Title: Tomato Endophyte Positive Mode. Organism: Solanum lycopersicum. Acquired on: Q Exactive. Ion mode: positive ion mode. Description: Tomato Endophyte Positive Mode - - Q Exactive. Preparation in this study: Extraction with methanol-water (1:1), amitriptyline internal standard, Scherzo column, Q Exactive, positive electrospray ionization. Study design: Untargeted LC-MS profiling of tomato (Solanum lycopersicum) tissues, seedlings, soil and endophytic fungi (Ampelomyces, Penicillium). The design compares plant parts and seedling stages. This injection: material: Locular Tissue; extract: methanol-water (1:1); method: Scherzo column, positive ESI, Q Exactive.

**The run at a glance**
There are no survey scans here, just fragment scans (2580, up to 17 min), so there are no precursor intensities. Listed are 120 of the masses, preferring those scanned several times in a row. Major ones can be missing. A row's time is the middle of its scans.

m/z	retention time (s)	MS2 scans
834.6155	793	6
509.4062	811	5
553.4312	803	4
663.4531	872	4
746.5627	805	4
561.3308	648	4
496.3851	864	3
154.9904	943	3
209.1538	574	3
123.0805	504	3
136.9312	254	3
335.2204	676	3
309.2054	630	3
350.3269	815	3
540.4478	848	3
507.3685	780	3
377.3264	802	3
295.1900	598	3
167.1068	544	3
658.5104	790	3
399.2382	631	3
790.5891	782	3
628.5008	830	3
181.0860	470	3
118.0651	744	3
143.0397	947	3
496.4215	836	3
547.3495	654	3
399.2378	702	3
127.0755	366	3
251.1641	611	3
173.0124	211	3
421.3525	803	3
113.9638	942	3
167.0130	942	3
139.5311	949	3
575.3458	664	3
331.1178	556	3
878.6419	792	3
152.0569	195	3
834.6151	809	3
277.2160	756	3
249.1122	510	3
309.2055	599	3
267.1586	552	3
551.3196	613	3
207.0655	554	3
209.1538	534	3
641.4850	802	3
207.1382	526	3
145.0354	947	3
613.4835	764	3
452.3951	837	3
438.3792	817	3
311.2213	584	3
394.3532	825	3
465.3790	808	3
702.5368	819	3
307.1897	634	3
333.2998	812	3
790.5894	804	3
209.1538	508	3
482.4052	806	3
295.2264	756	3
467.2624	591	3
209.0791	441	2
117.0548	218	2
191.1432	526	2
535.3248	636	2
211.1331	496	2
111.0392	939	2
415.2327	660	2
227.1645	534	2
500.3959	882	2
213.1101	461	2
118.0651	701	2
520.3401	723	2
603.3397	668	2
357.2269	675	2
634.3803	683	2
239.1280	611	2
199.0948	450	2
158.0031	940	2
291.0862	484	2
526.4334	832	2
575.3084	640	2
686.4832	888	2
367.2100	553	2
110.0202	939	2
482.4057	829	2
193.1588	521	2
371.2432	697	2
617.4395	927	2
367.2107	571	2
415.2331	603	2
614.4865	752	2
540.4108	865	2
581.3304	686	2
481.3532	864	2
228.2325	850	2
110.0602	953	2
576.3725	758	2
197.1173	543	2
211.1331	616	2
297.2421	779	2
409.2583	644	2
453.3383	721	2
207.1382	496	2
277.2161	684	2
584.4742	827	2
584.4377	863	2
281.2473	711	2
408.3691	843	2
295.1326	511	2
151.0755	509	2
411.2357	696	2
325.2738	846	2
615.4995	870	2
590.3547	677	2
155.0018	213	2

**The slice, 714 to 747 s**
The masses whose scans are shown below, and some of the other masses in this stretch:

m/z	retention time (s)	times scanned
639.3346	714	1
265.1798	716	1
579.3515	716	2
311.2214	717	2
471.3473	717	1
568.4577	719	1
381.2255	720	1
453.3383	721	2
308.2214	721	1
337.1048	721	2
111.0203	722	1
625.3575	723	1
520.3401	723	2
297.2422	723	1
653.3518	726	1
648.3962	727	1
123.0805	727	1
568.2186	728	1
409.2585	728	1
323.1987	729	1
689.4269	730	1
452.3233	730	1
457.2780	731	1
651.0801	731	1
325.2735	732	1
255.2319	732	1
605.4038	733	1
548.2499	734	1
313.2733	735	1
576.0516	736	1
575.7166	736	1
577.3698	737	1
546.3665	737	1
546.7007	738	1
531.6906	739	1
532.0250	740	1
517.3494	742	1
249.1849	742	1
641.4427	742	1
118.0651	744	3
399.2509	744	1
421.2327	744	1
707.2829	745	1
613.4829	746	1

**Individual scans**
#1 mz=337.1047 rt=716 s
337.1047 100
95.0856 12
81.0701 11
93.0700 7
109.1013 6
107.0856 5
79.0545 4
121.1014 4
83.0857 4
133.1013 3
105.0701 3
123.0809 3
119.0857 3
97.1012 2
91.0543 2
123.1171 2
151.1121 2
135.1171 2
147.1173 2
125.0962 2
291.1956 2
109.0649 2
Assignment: Ion C18H18NaO5+, likely [M+Na]+ of C18H18O5; structure open. Estimated probability 0.78.
Peaks: 79.0545 C6H7+ | 81.0701 C6H9+ | 83.0857 C6H11+ | 91.0543 C7H7+ | 93.0700 C7H9+ | 95.0856 C7H11+ | 97.1012 C7H13+ | 105.0701 C8H9+ | 107.0856 C8H11+ | 109.0649 C7H9O+ | 109.1013 C8H13+ | 119.0857 C9H11+ | 121.1014 C9H13+ | 123.0809 C8H11O+ | 125.0962 C8H13O+ | 133.1013 C10H13+ | 135.1171 C10H15+ | 147.1173 C11H15+ (C7H3NaO5 lost) | 151.1121 C10H15O+ (C8H3NaO4 lost) | 337.1047 C18H18NaO5+ (precursor)

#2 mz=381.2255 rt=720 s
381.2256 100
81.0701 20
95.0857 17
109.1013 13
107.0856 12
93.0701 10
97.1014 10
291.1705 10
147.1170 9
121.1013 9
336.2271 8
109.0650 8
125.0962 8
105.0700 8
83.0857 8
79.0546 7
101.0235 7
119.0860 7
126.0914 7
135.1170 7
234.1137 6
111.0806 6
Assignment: Small ions: 147.1170 C11H15+, 135.1170 C10H15+, 126.0914 C7H12NO+, 125.0962 C8H13O+, 121.1013 C9H13+, 119.0860 C9H11+, 111.0806 C7H11O+, 109.1013 C8H13+, 109.0650 C7H9O+, 107.0856 C8H11+, 105.0700 C8H9+, 101.0235 C4H5O3+, 97.1014 C7H13+, 95.0857 C7H11+, 93.0701 C7H9+, 83.0857 C6H11+, 81.0701 C6H9+, 79.0546 C6H7+.

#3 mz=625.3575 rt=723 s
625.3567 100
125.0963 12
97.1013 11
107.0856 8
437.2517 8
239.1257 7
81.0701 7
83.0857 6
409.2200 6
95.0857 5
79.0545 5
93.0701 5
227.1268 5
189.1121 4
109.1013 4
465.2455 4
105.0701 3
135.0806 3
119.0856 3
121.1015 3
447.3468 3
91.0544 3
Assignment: Ion C31H54NaO11+, likely [M+Na]+ of C31H54O11; structure open. Another ion of the same compound would help confirm this. Estimated probability 0.74.
Peaks: 79.0545 C6H7+ | 81.0701 C6H9+ | 83.0857 C6H11+ | 91.0544 C7H7+ | 93.0701 C7H9+ | 95.0857 C7H11+ | 97.1013 C7H13+ | 105.0701 C8H9+ | 107.0856 C8H11+ | 109.1013 C8H13+ | 119.0856 C9H11+ | 121.1015 C9H13+ | 125.0963 C8H13O+ | 135.0806 C9H11O+ | 189.1121 C9H17O4+ | 239.1257 C11H20NaO4+ | 409.2200 C20H34NaO7+ | 437.2517 C22H38NaO7+ (C9H16O4 lost) | 465.2455 C23H38NaO8+ (C8H16O3 lost) | 625.3567 C31H54NaO11+ (precursor)

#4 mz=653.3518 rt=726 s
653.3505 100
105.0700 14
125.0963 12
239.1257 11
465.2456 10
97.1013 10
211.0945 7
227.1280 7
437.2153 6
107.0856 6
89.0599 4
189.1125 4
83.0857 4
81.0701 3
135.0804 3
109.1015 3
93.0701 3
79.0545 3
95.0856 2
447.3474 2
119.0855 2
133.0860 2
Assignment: Ion C32H54NaO12+, likely [M+Na]+ of C32H54O12; structure open. Estimated probability 0.77.
Peaks: 79.0545 C6H7+ | 81.0701 C6H9+ | 83.0857 C6H11+ | 89.0599 C4H9O2+ | 93.0701 C7H9+ | 95.0856 C7H11+ | 97.1013 C7H13+ | 105.0700 C8H9+ | 107.0856 C8H11+ | 109.1015 C8H13+ | 119.0855 C9H11+ | 125.0963 C8H13O+ | 133.0860 C6H13O3+ | 135.0804 C9H11O+ | 189.1125 C9H17O4+ | 211.0945 C9H16NaO4+ | 227.1280 C12H19O4+ | 239.1257 C11H20NaO4+ | 437.2153 C21H34NaO8+ | 447.3474 C28H47O4+ | 465.2456 C23H38NaO8+ (C9H16O4 lost) | 653.3505 C32H54NaO12+ (precursor)

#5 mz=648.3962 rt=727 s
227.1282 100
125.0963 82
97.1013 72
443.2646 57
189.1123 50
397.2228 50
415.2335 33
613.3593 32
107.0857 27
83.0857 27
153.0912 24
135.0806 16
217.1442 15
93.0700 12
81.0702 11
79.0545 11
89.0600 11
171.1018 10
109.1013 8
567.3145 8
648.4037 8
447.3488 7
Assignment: Comes out with scan 4, and the two masses fit one molecule, C32H54O12, as [M+Na]+ there and [M+NH4]+ here. The ion is then C32H58NO12+.
Peaks: 79.0545 C6H7+ | 81.0702 C6H9+ | 83.0857 C6H11+ | 89.0600 C4H9O2+ | 93.0700 C7H9+ | 97.1013 C7H13+ | 107.0857 C8H11+ | 109.1013 C8H13+ | 125.0963 C8H13O+ | 135.0806 C9H11O+ | 153.0912 C9H13O2+ | 171.1018 C9H15O3+ | 189.1123 C9H17O4+ | 217.1442 C11H21O4+ | 227.1282 C12H19O4+ | 397.2228 C21H33O7+ | 415.2335 C21H35O8+ | 443.2646 C23H39O8+ | 447.3488 C28H47O4+ | 567.3145 C30H47O10+ | 613.3593 C32H53O11+ (H2O + NH3 lost) | 648.4037 C32H58NO12+ (precursor)

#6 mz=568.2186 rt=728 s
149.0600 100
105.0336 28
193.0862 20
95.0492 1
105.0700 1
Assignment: Ion C30H34NO10+, likely [M+NH4]+ of C30H30O10; structure open. Estimated probability 0.99.
Ranked candidates for C30H30O10 [M+NH4]+: O=C(OCCOCCOC(=O)c1ccccc1C(=O)OCCOCCOC(=O)c1ccccc1)c1ccccc1 (in silico), p=19% | not listed, p=81%
Peaks: 105.0336 C7H5O+ | 149.0600 C9H9O2+ | 193.0862 C11H13O3+

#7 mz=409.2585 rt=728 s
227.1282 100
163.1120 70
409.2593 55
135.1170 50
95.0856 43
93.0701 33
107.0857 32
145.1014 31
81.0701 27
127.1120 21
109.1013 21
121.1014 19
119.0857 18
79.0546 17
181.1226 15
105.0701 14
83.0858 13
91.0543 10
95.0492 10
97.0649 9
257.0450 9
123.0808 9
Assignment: Formula candidates: C23H37O6+, score 0.86. Assuming C23H37O6+: peaks explained: 227.1282 C12H19O4+, 181.1226 C11H17O2+, 163.1120 C11H15O+, 145.1014 C11H13+, 135.1170 C10H15+, 127.1120 C8H15O+, 123.0808 C8H11O+, 121.1014 C9H13+, 119.0857 C9H11+, 109.1013 C8H13+, 107.0857 C8H11+, 105.0701 C8H9+, 97.0649 C6H9O+, 95.0856 C7H11+, 95.0492 C6H7O+, 93.0701 C7H9+, 91.0543 C7H7+, 83.0858 C6H11+, 81.0701 C6H9+, 79.0546 C6H7+.

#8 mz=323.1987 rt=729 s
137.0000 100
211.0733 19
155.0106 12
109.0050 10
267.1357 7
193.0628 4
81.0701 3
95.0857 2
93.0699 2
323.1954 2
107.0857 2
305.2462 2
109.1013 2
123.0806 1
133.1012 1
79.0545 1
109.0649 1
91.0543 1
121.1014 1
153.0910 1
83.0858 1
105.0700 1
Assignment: [M+H]+ of C15H31O5P, probably butyl 3-dibutoxyphosphorylpropanoate, CCCCOC(=O)CCP(=O)(OCCCC)OCCCC. Estimated probability 0.72. Class: Organic phosphonic acids and derivatives.
Ranked candidates for C15H31O5P [M+H]+: butyl 3-dibutoxyphosphorylpropanoate, CCCCOC(=O)CCP(=O)(OCCCC)OCCCC, p=72% | not listed, p=28%
Peaks: 109.0050 C2H6O3P+ | 137.0000 C3H6O4P+ (C12H26O lost) | 155.0106 C3H8O5P+ (C12H24 lost) | 211.0733 C7H16O5P+ (C8H16 lost) | 267.1357 C11H24O5P+ (C4H8 lost) | 323.1954 C15H32O5P+ (precursor)

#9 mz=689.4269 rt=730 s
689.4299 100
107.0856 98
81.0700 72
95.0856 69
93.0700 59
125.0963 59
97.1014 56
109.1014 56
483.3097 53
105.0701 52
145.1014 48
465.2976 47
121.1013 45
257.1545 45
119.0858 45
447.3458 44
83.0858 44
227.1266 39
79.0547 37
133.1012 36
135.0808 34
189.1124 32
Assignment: Ion formula probably C39H61O10+. Estimated probability 0.52.
Peaks: 79.0547 C6H7+ | 81.0700 C6H9+ | 83.0858 C6H11+ | 93.0700 C7H9+ | 95.0856 C7H11+ | 97.1014 C7H13+ | 105.0701 C8H9+ | 107.0856 C8H11+ | 109.1014 C8H13+ | 119.0858 C9H11+ | 121.1013 C9H13+ | 125.0963 C8H13O+ | 133.1012 C10H13+ | 135.0808 C9H11O+ | 145.1014 C11H13+ | 189.1124 C9H17O4+ | 257.1545 C17H21O2+ | 447.3458 C28H47O4+ | 483.3097 C30H43O5+ | 689.4299 C39H61O10+ (precursor)

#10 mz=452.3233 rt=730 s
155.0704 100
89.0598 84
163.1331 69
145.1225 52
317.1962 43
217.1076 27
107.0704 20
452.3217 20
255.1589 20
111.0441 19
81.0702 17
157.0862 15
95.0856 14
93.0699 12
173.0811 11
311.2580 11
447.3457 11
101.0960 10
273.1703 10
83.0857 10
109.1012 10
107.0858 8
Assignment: [M+NH4]+ of C22H42O8, probably Bis[2-(2-butoxyethoxy)ethyl] hexandioate, CCCCOCCOCCOC(=O)CCCCC(=O)OCCOCCOCCCC. Estimated probability 0.75.
Ranked candidates for C22H42O8 [M+NH4]+: Bis[2-(2-butoxyethoxy)ethyl] hexandioate, CCCCOCCOCCOC(=O)CCCCC(=O)OCCOCCOCCCC, p=75% | not listed, p=25%
Peaks: 81.0702 C6H9+ | 83.0857 C6H11+ | 89.0598 C4H9O2+ | 93.0699 C7H9+ | 95.0856 C7H11+ | 101.0960 C6H13O+ (piece *CCOCCCC) | 107.0704 C4H11O3+ | 107.0858 C8H11+ | 109.1012 C8H13+ | 111.0441 C6H7O2+ | 145.1225 C8H17O2+ (piece *CCOCCOCCCC) | 155.0704 C8H11O3+ | 157.0862 C8H13O3+ | 163.1331 C8H19O3+ (piece *OCCOCCOCCCC) | 173.0811 C8H13O4+ | 217.1076 C10H17O5+ | 311.2580 C19H35O3+ | 452.3217 C22H46NO8+ (precursor)

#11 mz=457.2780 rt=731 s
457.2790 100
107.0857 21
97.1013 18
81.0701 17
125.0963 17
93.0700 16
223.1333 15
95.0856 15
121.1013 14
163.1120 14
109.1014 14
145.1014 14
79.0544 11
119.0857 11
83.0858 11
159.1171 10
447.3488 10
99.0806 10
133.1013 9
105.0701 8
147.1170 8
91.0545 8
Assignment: Appears at about the same time as scan 10, and together they fit one molecule, C22H42O8, as [M+NH4]+ there and [M+Na]+ here. [M+Na]+ of C22H42O8, probably Bis[2-(2-butoxyethoxy)ethyl] hexandioate, CCCCOCCOCCOC(=O)CCCCC(=O)OCCOCCOCCCC. Another ion of the same compound would help confirm this. Estimated probability 0.73.
Peaks: 79.0544 C6H7+ | 81.0701 C6H9+ | 83.0858 C6H11+ | 91.0545 C7H7+ | 93.0700 C7H9+ | 95.0856 C7H11+ | 97.1013 C7H13+ | 99.0806 C6H11O+ | 105.0701 C8H9+ | 107.0857 C8H11+ | 109.1014 C8H13+ | 119.0857 C9H11+ | 121.1013 C9H13+ | 125.0963 C8H13O+ | 133.1013 C10H13+ | 145.1014 C11H13+ | 147.1170 C11H15+ | 159.1171 C12H15+ | 163.1120 C11H15O+ | 223.1333 C13H19O3+ | 457.2790 C22H42NaO8+ (precursor)

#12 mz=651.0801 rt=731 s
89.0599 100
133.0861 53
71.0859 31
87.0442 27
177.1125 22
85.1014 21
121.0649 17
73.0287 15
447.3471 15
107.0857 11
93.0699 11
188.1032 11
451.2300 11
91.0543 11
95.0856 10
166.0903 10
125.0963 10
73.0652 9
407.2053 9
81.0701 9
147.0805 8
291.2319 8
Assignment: Small ions: 133.0861 C6H13O3+, 125.0963 C8H13O+, 121.0649 C8H9O+, 107.0857 C8H11+, 95.0856 C7H11+, 93.0699 C7H9+, 91.0543 C7H7+, 89.0599 C4H9O2+, 87.0442 C4H7O2+, 85.1014 C6H13+, 81.0701 C6H9+, 73.0652 C4H9O+, 73.0287 C3H5O2+, 71.0859 C5H11+. Formula candidates: C27H23O19+, score 0.17.

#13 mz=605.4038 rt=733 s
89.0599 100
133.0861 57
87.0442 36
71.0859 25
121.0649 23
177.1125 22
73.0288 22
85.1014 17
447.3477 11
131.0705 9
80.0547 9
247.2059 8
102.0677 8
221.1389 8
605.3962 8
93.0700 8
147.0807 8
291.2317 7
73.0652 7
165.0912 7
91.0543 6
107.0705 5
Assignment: Small ions: 133.0861 C6H13O3+, 131.0705 C6H11O3+, 121.0649 C8H9O+, 107.0705 C4H11O3+, 93.0700 C7H9+, 91.0543 C7H7+, 89.0599 C4H9O2+, 87.0442 C4H7O2+, 85.1014 C6H13+, 73.0652 C4H9O+, 73.0288 C3H5O2+, 71.0859 C5H11+. Formula candidates: C35H57O8+, score 0.35.

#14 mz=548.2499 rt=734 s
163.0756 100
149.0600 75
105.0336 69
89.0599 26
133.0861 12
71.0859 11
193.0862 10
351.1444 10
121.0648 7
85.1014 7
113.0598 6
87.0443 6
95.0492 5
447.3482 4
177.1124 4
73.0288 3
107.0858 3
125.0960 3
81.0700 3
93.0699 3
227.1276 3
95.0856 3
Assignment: Ion C28H38NO10+, likely [M+NH4]+ of C28H34O10; structure open. Estimated probability 0.93. Class: Benzene and substituted derivatives.
Peaks: 71.0859 C5H11+ | 85.1014 C6H13+ | 87.0443 C4H7O2+ | 89.0599 C4H9O2+ | 95.0492 C6H7O+ | 105.0336 C7H5O+ | 113.0598 C6H9O2+ | 121.0648 C8H9O+ | 133.0861 C6H13O3+ | 149.0600 C9H9O2+ | 163.0756 C10H11O2+ | 177.1124 C8H17O4+ | 193.0862 C11H13O3+ | 351.1444 C18H23O7+ (C10H15NO3 lost)

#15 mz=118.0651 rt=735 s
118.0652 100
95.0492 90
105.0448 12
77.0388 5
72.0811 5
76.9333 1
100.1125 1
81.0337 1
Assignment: Ion formula probably C8H8N+.

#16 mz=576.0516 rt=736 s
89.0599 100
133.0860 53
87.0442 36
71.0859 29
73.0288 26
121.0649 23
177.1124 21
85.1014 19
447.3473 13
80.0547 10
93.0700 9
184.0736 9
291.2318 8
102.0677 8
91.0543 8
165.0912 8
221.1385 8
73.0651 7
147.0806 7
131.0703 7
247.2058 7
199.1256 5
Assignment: Small ions: 133.0860 C6H13O3+, 131.0703 C6H11O3+, 121.0649 C8H9O+, 93.0700 C7H9+, 91.0543 C7H7+, 89.0599 C4H9O2+, 87.0442 C4H7O2+, 85.1014 C6H13+, 73.0651 C4H9O+, 73.0288 C3H5O2+, 71.0859 C5H11+. Formula candidates: C17H24NO17P2+, score 0.13.

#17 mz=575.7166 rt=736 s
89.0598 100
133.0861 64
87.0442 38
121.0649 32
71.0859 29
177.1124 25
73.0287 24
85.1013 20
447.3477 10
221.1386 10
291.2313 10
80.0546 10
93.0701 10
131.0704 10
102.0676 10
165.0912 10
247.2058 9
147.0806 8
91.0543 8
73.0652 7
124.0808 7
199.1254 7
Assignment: Small ions: 133.0861 C6H13O3+, 131.0704 C6H11O3+, 121.0649 C8H9O+, 93.0701 C7H9+, 91.0543 C7H7+, 89.0598 C4H9O2+, 87.0442 C4H7O2+, 85.1013 C6H13+, 73.0652 C4H9O+, 73.0287 C3H5O2+, 71.0859 C5H11+.

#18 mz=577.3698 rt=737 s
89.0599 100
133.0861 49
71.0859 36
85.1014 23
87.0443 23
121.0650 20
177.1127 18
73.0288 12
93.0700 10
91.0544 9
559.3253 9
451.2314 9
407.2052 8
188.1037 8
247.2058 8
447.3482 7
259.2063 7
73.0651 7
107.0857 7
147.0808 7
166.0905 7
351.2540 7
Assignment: Small ions: 133.0861 C6H13O3+, 121.0650 C8H9O+, 107.0857 C8H11+, 93.0700 C7H9+, 91.0544 C7H7+, 89.0599 C4H9O2+, 87.0443 C4H7O2+, 85.1014 C6H13+, 73.0651 C4H9O+, 73.0288 C3H5O2+, 71.0859 C5H11+.

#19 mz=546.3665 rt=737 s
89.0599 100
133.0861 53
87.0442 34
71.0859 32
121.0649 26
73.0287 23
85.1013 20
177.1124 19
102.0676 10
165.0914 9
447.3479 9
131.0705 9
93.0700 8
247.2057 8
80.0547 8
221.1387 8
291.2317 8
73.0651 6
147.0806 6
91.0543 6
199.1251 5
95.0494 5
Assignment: Ion C28H52NO9+, likely [M+NH4]+ of C28H48O9; structure open. Estimated probability 0.73.
Peaks: 71.0859 C5H11+ | 73.0287 C3H5O2+ | 73.0651 C4H9O+ | 85.1013 C6H13+ | 87.0442 C4H7O2+ | 89.0599 C4H9O2+ | 91.0543 C7H7+ | 93.0700 C7H9+ | 95.0494 C6H7O+ | 121.0649 C8H9O+ | 131.0705 C6H11O3+ | 133.0861 C6H13O3+ | 147.0806 C10H11O+ | 165.0914 C10H13O2+ | 177.1124 C8H17O4+ | 221.1387 C10H21O5+ | 247.2057 C17H27O+ | 291.2317 C19H31O2+

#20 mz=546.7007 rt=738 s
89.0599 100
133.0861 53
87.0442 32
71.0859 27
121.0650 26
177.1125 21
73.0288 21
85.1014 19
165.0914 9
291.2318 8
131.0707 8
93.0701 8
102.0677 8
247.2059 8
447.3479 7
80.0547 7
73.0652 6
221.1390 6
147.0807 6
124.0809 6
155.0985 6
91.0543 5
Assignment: Small ions: 133.0861 C6H13O3+, 131.0707 C6H11O3+, 121.0650 C8H9O+, 93.0701 C7H9+, 89.0599 C4H9O2+, 87.0442 C4H7O2+, 85.1014 C6H13+, 73.0652 C4H9O+, 73.0288 C3H5O2+, 71.0859 C5H11+.

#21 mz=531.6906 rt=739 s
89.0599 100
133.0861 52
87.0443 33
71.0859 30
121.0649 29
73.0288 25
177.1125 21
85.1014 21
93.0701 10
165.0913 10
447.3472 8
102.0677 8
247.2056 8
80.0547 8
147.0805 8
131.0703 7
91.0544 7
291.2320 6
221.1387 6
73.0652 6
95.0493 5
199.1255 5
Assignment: Small ions: 133.0861 C6H13O3+, 131.0703 C6H11O3+, 121.0649 C8H9O+, 95.0493 C6H7O+, 93.0701 C7H9+, 91.0544 C7H7+, 89.0599 C4H9O2+, 87.0443 C4H7O2+, 85.1014 C6H13+, 73.0652 C4H9O+, 73.0288 C3H5O2+, 71.0859 C5H11+.

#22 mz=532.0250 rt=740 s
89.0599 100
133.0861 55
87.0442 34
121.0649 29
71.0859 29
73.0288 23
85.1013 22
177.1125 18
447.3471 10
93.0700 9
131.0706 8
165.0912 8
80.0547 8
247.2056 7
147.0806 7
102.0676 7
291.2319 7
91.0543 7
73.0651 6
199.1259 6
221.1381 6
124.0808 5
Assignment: Small ions: 133.0861 C6H13O3+, 131.0706 C6H11O3+, 121.0649 C8H9O+, 93.0700 C7H9+, 91.0543 C7H7+, 89.0599 C4H9O2+, 87.0442 C4H7O2+, 85.1013 C6H13+, 73.0651 C4H9O+, 73.0288 C3H5O2+, 71.0859 C5H11+.

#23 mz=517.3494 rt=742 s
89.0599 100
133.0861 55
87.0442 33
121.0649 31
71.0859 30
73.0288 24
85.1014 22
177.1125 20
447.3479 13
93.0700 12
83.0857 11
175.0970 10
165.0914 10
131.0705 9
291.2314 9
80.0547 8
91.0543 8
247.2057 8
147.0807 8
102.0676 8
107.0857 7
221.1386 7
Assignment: Small ions: 133.0861 C6H13O3+, 131.0705 C6H11O3+, 121.0649 C8H9O+, 107.0857 C8H11+, 93.0700 C7H9+, 91.0543 C7H7+, 89.0599 C4H9O2+, 87.0442 C4H7O2+, 85.1014 C6H13+, 83.0857 C6H11+, 73.0288 C3H5O2+, 71.0859 C5H11+. Formula candidates: C26H49N2O8+, score 0.21.

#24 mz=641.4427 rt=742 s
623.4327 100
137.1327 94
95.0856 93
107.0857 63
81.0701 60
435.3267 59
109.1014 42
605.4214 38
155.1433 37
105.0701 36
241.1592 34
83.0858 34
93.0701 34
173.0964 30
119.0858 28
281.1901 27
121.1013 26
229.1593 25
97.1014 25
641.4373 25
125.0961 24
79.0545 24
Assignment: Ion formula probably C39H61O7+. Another ion of the same compound would help confirm this. Estimated probability 0.87.
Peaks: 79.0545 C6H7+ | 81.0701 C6H9+ | 83.0858 C6H11+ | 93.0701 C7H9+ | 95.0856 C7H11+ | 97.1014 C7H13+ | 105.0701 C8H9+ | 107.0857 C8H11+ | 109.1014 C8H13+ | 119.0858 C9H11+ | 121.1013 C9H13+ | 125.0961 C8H13O+ | 137.1327 C10H17+ | 155.1433 C10H19O+ | 173.0964 C12H13O+ | 229.1593 C16H21O+ | 241.1592 C17H21O+ | 281.1901 C20H25O+ | 435.3267 C30H43O2+ | 605.4214 C39H57O5+ (2 H2O lost) | 623.4327 C39H59O6+ (H2O lost) | 641.4373 C39H61O7+ (precursor)

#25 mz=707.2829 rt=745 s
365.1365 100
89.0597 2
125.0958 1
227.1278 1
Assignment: Ion formula probably C40H44NaO10+. Estimated probability 0.90.
Peaks: 365.1365 C20H22NaO5+

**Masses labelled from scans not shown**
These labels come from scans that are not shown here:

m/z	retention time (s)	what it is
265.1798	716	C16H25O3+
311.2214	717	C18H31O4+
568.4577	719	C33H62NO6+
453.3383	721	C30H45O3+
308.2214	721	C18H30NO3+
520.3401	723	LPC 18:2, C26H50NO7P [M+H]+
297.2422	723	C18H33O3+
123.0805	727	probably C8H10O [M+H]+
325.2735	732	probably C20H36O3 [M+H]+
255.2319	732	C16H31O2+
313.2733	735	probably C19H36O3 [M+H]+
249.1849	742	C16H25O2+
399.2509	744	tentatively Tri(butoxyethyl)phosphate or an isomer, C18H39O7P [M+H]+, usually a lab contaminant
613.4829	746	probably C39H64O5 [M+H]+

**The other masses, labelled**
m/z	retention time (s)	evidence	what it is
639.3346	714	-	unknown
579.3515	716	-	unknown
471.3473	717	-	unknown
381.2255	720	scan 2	unknown
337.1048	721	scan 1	probably C18H18O5 [M+Na]+
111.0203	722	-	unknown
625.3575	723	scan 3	probably C31H54O11 [M+Na]+
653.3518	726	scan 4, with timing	probably [M+Na]+ of the molecule that gives 648.3962 (C32H54O12)
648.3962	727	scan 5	probably C32H54O12 [M+NH4]+
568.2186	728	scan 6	probably C30H30O10 [M+NH4]+
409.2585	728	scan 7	unknown
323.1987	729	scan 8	likely butyl 3-dibutoxyphosphorylpropanoate, C15H31O5P [M+H]+, usually a lab contaminant
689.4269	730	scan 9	tentatively C39H61O10+
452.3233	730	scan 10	likely Bis[2-(2-butoxyethoxy)ethyl] hexandioate, C22H42O8 [M+NH4]+, usually a lab contaminant
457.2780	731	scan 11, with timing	probably [M+Na]+ of the molecule that gives 452.3233 (likely Bis[2-(2-butoxyethoxy)ethyl] hexandioate), usually a lab contaminant
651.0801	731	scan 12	unknown
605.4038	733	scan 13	unknown
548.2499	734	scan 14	probably C28H34O10 [M+NH4]+
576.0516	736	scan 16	unknown
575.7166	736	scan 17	unknown
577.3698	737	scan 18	unknown
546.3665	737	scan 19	probably C28H48O9 [M+NH4]+
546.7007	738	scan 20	unknown
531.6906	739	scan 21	unknown
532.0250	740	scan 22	unknown
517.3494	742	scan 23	unknown
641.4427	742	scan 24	tentatively C39H61O7+
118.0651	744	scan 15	tentatively C8H8N+
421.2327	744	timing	probably [M+Na]+ of the molecule that gives 399.2509 (tentatively Tri(butoxyethyl)phosphate or an isomer), usually a lab contaminant
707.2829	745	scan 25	tentatively C40H44NaO10+

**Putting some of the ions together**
- At 727 s, 2 masses probably come from one molecule, C32H54O12: 648.3962 [M+NH4]+ and 653.3518 [M+Na]+.
- At 730 s, 2 masses probably come from one molecule, likely Bis[2-(2-butoxyethoxy)ethyl] hexandioate (C22H42O8), usually a lab contaminant: 452.3233 [M+NH4]+ and 457.2780 [M+Na]+.
- At 744 s, 2 masses probably come from one molecule, tentatively Tri(butoxyethyl)phosphate or an isomer (C18H39O7P), usually a lab contaminant: 399.2509 [M+H]+ and 421.2327 [M+Na]+.